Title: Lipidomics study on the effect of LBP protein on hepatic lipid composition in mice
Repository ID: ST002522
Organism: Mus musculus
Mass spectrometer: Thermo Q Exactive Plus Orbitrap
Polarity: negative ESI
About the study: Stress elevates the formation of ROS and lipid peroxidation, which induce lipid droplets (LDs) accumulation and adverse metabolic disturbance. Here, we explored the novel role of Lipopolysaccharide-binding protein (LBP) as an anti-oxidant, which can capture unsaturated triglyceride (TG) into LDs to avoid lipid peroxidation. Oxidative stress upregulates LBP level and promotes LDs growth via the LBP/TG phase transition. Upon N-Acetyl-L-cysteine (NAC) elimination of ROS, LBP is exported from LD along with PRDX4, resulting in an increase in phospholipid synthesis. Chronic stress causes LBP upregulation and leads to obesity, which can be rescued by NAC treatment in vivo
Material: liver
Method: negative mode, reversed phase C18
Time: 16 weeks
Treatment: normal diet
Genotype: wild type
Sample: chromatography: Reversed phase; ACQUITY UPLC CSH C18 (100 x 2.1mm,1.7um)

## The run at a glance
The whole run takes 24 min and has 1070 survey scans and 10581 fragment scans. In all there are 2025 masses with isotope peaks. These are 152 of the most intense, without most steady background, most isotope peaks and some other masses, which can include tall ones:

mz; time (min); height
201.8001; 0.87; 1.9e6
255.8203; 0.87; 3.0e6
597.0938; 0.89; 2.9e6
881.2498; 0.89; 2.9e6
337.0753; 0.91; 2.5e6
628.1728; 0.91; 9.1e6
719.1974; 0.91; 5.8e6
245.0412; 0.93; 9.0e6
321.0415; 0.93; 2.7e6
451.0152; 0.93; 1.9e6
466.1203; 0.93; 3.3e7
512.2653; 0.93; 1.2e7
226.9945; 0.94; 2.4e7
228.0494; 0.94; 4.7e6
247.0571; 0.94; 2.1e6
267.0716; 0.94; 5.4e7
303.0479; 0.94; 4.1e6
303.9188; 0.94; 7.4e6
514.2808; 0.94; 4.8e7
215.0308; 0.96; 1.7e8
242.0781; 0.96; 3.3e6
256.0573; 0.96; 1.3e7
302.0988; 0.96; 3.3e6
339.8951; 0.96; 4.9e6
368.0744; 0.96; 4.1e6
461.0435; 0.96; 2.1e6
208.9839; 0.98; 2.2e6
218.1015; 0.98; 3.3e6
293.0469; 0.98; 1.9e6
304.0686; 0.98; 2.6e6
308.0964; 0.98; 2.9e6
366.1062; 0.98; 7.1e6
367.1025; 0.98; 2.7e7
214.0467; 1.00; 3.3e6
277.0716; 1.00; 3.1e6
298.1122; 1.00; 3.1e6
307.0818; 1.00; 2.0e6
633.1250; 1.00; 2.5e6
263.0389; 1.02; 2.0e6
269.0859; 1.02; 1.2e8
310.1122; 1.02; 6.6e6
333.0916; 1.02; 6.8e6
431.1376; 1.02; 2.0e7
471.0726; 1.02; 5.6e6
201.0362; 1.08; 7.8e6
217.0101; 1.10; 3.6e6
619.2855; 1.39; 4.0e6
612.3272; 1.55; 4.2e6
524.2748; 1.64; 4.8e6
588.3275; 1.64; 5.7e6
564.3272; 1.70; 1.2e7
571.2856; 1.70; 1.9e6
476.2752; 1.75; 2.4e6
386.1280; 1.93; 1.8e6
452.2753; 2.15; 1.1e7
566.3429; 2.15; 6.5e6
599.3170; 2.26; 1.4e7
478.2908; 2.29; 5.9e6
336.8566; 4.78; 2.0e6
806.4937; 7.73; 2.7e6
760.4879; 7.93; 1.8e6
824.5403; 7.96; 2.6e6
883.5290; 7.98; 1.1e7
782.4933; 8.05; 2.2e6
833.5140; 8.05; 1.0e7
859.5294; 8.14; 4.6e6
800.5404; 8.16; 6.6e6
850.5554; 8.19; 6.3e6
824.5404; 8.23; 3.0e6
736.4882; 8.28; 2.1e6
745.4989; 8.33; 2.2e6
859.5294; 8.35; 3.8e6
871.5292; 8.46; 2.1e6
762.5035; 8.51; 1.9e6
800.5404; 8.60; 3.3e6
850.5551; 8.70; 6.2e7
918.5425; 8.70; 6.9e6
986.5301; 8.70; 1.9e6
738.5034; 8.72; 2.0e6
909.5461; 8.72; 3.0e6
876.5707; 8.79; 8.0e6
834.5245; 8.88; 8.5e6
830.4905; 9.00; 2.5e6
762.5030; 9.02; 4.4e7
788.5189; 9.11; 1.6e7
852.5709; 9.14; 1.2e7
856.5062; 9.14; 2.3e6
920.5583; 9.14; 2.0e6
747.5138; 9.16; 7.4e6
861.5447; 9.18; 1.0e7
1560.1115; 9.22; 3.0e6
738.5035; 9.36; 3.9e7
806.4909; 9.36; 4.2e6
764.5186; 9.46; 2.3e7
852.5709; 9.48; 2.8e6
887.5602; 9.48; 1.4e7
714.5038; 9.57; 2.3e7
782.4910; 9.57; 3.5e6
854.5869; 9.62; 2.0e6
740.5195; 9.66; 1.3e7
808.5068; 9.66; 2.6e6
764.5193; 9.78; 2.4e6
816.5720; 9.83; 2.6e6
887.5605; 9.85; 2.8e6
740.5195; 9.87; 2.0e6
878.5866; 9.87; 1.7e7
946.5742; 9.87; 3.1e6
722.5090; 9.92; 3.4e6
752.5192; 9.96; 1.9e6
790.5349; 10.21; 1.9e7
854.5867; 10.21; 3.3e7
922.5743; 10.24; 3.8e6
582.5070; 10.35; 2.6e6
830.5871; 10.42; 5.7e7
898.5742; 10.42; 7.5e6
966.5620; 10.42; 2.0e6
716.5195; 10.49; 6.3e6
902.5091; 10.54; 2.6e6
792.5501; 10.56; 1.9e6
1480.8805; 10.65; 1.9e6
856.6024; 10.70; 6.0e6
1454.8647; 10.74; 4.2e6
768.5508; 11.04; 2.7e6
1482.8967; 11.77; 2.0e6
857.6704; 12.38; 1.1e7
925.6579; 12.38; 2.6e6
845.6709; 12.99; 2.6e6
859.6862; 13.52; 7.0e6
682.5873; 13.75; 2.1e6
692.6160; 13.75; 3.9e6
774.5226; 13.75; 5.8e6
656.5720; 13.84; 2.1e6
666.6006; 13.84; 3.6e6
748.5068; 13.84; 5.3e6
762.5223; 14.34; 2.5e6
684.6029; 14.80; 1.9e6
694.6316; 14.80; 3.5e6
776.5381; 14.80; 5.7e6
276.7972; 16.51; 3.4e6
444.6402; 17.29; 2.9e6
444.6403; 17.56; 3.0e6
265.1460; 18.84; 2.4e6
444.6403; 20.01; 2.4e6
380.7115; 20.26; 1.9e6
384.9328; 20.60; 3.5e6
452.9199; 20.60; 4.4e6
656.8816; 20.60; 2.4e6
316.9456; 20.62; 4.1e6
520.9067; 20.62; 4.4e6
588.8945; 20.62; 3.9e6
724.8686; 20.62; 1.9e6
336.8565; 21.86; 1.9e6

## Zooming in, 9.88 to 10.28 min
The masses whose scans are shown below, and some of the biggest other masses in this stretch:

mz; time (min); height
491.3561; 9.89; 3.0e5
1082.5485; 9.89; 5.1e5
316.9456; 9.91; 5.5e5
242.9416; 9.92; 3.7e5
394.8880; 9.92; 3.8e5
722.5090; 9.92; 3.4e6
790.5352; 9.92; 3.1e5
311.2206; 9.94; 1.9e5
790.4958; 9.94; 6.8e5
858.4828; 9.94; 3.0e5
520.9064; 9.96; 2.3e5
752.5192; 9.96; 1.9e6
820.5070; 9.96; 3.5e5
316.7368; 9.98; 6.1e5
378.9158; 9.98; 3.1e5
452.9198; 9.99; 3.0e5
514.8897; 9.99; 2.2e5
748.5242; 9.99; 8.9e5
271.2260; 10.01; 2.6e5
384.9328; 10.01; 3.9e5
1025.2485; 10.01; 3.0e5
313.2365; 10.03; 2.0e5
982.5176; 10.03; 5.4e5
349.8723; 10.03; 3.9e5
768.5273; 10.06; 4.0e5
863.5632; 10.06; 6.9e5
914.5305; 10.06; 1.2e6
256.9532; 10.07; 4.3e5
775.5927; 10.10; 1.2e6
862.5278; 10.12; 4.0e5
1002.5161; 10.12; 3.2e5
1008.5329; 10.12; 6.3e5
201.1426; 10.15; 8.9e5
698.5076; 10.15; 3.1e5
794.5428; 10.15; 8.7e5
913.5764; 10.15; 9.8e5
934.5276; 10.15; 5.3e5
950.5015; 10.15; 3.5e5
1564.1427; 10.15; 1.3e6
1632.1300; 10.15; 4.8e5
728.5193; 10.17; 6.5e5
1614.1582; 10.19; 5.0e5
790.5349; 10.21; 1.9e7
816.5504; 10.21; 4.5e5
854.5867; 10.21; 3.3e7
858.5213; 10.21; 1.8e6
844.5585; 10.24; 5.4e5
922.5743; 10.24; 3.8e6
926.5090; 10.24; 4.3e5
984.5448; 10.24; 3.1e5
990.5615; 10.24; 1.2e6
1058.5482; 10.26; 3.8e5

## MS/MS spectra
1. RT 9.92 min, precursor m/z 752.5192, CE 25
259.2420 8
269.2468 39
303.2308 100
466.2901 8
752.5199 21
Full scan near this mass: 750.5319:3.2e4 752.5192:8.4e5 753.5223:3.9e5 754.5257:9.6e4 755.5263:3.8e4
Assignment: Level 3: PE 17:0_20:4 | C42H76NO8P | [M-H]-. Chain lengths come from the fragments; sn-positions and double-bond positions are open.
Peaks:
259.2420 = C19H31-
269.2468 = C17H33O2-
303.2308 = C20H31O2-
466.2901 = C22H45NO7P-
752.5199 = C42H75NO8P- (precursor)

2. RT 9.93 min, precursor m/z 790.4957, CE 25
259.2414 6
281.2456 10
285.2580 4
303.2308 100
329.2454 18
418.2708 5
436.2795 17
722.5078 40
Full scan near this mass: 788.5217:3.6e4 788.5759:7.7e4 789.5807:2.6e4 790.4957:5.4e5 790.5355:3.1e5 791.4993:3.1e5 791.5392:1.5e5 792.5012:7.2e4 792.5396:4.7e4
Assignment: Likely the lipid PE O-36:5 (C41H74NO7P, [M-H+HCOONa]-). This ion alone may not settle the call.
Peaks:
259.2414 = C19H31-
281.2456 = C18H33O2-
303.2308 = C20H31O2-
329.2454 = C22H33O2-
722.5078 = C41H73NO7P- (CHNaO2 lost)

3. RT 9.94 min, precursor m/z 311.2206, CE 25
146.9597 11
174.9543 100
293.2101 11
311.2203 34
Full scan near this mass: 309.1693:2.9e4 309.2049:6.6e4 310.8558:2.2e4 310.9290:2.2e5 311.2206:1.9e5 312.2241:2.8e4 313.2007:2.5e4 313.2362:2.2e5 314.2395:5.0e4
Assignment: Ion formula probably C18H31O4-. Some main peaks are unassigned, so the spectrum may be mixed. The spectrum may be mixed.

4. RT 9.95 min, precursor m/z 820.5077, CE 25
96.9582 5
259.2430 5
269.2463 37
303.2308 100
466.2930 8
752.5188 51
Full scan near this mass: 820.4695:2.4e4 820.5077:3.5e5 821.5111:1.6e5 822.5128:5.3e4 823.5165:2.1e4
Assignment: Appears at about the same time as scan 1, and the two masses fit one molecule, C42H76NO8P, as [M-H]- there and [M-H+HCOONa]- here. That would make the ion C43H76NNaO10P-.
Peaks:
269.2463 = C17H33O2-
303.2308 = C20H31O2-
752.5188 = C42H75NO8P- (CHNaO2 lost)

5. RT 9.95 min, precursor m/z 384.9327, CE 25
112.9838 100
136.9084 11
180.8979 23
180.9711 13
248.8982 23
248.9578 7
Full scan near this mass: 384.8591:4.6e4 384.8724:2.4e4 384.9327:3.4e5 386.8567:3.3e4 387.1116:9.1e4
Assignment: Likely inorganic or metal-containing ion.

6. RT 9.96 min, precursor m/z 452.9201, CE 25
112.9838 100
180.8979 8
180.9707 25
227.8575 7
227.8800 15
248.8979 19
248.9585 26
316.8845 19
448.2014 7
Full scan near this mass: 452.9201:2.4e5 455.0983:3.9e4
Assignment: Likely inorganic or metal-containing ion.

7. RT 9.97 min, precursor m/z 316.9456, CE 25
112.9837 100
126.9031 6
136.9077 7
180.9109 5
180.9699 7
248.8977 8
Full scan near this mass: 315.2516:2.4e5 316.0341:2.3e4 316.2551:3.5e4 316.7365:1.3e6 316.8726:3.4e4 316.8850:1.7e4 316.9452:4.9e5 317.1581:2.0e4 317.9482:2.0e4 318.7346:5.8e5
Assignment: Likely inorganic or metal-containing ion. The spectrum may be mixed.

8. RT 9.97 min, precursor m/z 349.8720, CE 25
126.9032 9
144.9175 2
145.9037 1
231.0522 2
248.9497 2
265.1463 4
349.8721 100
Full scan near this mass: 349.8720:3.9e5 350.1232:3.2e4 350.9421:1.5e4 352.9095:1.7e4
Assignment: Likely inorganic or metal-containing ion.

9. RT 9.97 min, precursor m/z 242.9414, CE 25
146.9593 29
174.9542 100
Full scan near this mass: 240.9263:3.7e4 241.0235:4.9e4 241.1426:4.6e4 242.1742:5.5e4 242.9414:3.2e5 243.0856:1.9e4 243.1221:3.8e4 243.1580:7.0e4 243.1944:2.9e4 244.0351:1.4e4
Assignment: Likely inorganic or metal-containing ion. A better scan would help confirm this.

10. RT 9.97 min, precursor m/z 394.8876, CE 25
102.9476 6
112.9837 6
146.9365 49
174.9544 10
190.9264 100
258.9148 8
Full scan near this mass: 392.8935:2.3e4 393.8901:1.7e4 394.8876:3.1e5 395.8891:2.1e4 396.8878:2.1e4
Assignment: Likely inorganic or metal-containing ion.

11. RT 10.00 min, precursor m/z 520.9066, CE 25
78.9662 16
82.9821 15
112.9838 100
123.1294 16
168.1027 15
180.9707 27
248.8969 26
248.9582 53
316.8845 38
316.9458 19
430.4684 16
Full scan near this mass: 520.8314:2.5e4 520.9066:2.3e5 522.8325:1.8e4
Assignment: Likely inorganic or metal-containing ion.

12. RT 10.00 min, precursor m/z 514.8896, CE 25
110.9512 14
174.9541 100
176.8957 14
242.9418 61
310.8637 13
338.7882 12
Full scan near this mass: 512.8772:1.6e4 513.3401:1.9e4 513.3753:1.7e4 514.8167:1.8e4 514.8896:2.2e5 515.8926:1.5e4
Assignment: Likely inorganic or metal-containing ion.

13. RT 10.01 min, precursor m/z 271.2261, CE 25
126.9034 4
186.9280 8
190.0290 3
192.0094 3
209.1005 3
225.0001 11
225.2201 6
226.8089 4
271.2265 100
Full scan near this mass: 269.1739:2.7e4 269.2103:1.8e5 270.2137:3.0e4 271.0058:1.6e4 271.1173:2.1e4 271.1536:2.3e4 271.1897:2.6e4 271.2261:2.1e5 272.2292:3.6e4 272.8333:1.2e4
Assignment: Ion formula probably C16H31O3-.

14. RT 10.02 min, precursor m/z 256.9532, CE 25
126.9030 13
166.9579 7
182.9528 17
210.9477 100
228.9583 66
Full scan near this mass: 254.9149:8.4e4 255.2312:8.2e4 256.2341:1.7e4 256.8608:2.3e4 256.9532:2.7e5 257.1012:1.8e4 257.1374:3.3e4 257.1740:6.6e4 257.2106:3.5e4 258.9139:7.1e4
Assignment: Likely inorganic or metal-containing ion.

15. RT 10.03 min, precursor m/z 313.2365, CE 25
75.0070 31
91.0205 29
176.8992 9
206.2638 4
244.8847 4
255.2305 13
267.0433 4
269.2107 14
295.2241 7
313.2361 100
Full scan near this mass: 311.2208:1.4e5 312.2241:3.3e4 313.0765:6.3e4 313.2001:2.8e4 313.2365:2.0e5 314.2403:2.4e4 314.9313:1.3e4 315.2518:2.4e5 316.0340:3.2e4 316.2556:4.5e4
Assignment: Ion formula probably C18H33O4-.

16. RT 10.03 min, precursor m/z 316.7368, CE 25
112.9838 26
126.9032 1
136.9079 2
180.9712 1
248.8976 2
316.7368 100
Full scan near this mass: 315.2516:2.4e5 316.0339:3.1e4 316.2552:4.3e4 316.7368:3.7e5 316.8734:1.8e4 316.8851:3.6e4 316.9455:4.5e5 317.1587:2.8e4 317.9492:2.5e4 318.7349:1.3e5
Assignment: Likely inorganic or metal-containing ion. The spectrum may be mixed.

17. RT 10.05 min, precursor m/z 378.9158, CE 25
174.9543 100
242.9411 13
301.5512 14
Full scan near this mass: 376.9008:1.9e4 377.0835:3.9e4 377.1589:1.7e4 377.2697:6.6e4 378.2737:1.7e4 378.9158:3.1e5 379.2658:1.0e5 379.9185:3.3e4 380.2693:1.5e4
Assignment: Likely inorganic or metal-containing ion.

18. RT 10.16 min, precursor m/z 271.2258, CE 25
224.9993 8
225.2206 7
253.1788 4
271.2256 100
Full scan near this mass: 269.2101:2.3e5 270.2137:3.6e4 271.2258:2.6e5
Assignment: Ion formula probably C16H31O3-.

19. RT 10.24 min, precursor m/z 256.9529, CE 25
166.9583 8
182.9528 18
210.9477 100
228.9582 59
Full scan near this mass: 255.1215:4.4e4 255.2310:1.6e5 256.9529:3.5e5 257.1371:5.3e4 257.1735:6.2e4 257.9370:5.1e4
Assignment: Likely inorganic or metal-containing ion.

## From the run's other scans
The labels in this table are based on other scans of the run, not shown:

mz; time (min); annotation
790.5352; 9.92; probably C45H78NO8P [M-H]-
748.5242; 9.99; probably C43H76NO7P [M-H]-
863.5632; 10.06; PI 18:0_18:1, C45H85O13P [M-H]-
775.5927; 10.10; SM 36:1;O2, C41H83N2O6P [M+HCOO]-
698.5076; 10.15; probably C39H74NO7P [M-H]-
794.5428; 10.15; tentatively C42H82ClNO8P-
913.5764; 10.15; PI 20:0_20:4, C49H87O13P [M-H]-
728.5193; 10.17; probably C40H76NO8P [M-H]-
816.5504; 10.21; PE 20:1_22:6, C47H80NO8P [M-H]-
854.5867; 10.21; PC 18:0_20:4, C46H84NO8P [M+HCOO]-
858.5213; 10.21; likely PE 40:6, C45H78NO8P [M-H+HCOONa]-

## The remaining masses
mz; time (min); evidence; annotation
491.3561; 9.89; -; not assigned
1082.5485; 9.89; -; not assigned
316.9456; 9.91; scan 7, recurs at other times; probably an inorganic or metal-containing ion (perhaps background, or a peak's tail)
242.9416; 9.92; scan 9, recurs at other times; probably an inorganic or metal-containing ion (perhaps background, or a peak's tail)
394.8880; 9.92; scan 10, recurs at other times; probably an inorganic or metal-containing ion (perhaps background, or a peak's tail)
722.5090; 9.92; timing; probably [M-H]- of the molecule that gives 790.4958 (likely PE O-36:5)
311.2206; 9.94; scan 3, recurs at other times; tentatively C18H31O4- (the spectrum may be mixed) (perhaps background, or a peak's tail)
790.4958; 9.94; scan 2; likely PE O-36:5, C41H74NO7P [M-H+HCOONa]-
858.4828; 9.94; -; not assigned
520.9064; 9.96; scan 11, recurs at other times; probably an inorganic or metal-containing ion (perhaps background, or a peak's tail)
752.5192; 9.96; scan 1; PE 17:0_20:4, C42H76NO8P [M-H]-
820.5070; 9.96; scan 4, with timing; probably [M-H+HCOONa]- of the molecule that gives 752.5192 (PE 17:0_20:4)
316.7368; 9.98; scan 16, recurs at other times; probably an inorganic or metal-containing ion (perhaps background, or a peak's tail)
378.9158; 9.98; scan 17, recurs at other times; probably an inorganic or metal-containing ion (perhaps background, or a peak's tail)
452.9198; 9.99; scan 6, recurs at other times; probably an inorganic or metal-containing ion (perhaps background, or a peak's tail)
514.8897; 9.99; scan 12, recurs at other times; probably an inorganic or metal-containing ion (perhaps background, or a peak's tail)
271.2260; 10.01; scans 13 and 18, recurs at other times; tentatively C16H31O3- (perhaps background, or a peak's tail)
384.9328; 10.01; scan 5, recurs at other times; probably an inorganic or metal-containing ion (perhaps background, or a peak's tail)
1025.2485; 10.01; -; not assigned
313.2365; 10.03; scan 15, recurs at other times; tentatively C18H33O4- (perhaps background, or a peak's tail)
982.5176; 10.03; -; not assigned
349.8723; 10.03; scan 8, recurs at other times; probably an inorganic or metal-containing ion (perhaps background, or a peak's tail)
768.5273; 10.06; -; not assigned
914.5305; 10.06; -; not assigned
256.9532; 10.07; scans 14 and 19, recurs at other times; probably an inorganic or metal-containing ion (perhaps background, or a peak's tail)
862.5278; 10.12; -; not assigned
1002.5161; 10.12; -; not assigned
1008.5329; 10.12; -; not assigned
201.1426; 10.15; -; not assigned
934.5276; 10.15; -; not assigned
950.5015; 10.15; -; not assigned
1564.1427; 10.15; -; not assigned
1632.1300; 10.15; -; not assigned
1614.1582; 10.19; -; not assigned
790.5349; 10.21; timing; probably [M-H]- of the molecule that gives 858.5213 (likely PE 40:6)
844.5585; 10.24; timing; probably [M+Cl]- of the molecule that gives 854.5867 (PC 18:0_20:4)
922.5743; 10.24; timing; probably [M+HCOO+HCOONa]- of the molecule that gives 854.5867 (PC 18:0_20:4)
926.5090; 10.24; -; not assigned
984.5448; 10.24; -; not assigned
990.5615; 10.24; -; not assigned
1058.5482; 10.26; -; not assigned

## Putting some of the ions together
- At 9.94 min, 2 masses probably come from one molecule, likely PE O-36:5 (C41H74NO7P): 790.4958 [M-H+HCOONa]- and 722.5090 [M-H]-.
- At 9.96 min, 2 masses probably come from one molecule, PE 17:0_20:4 (C42H76NO8P): 752.5192 [M-H]- and 820.5070 [M-H+HCOONa]-.
- At 10.21 min, 3 masses probably come from one molecule, PC 18:0_20:4 (C46H84NO8P): 854.5867 [M+HCOO]-, 844.5585 [M+Cl]- and 922.5743 [M+HCOO+HCOONa]-.
- At 10.21 min, 2 masses probably come from one molecule, likely PE 40:6 (C45H78NO8P): 858.5213 [M-H+HCOONa]- and 790.5349 [M-H]-.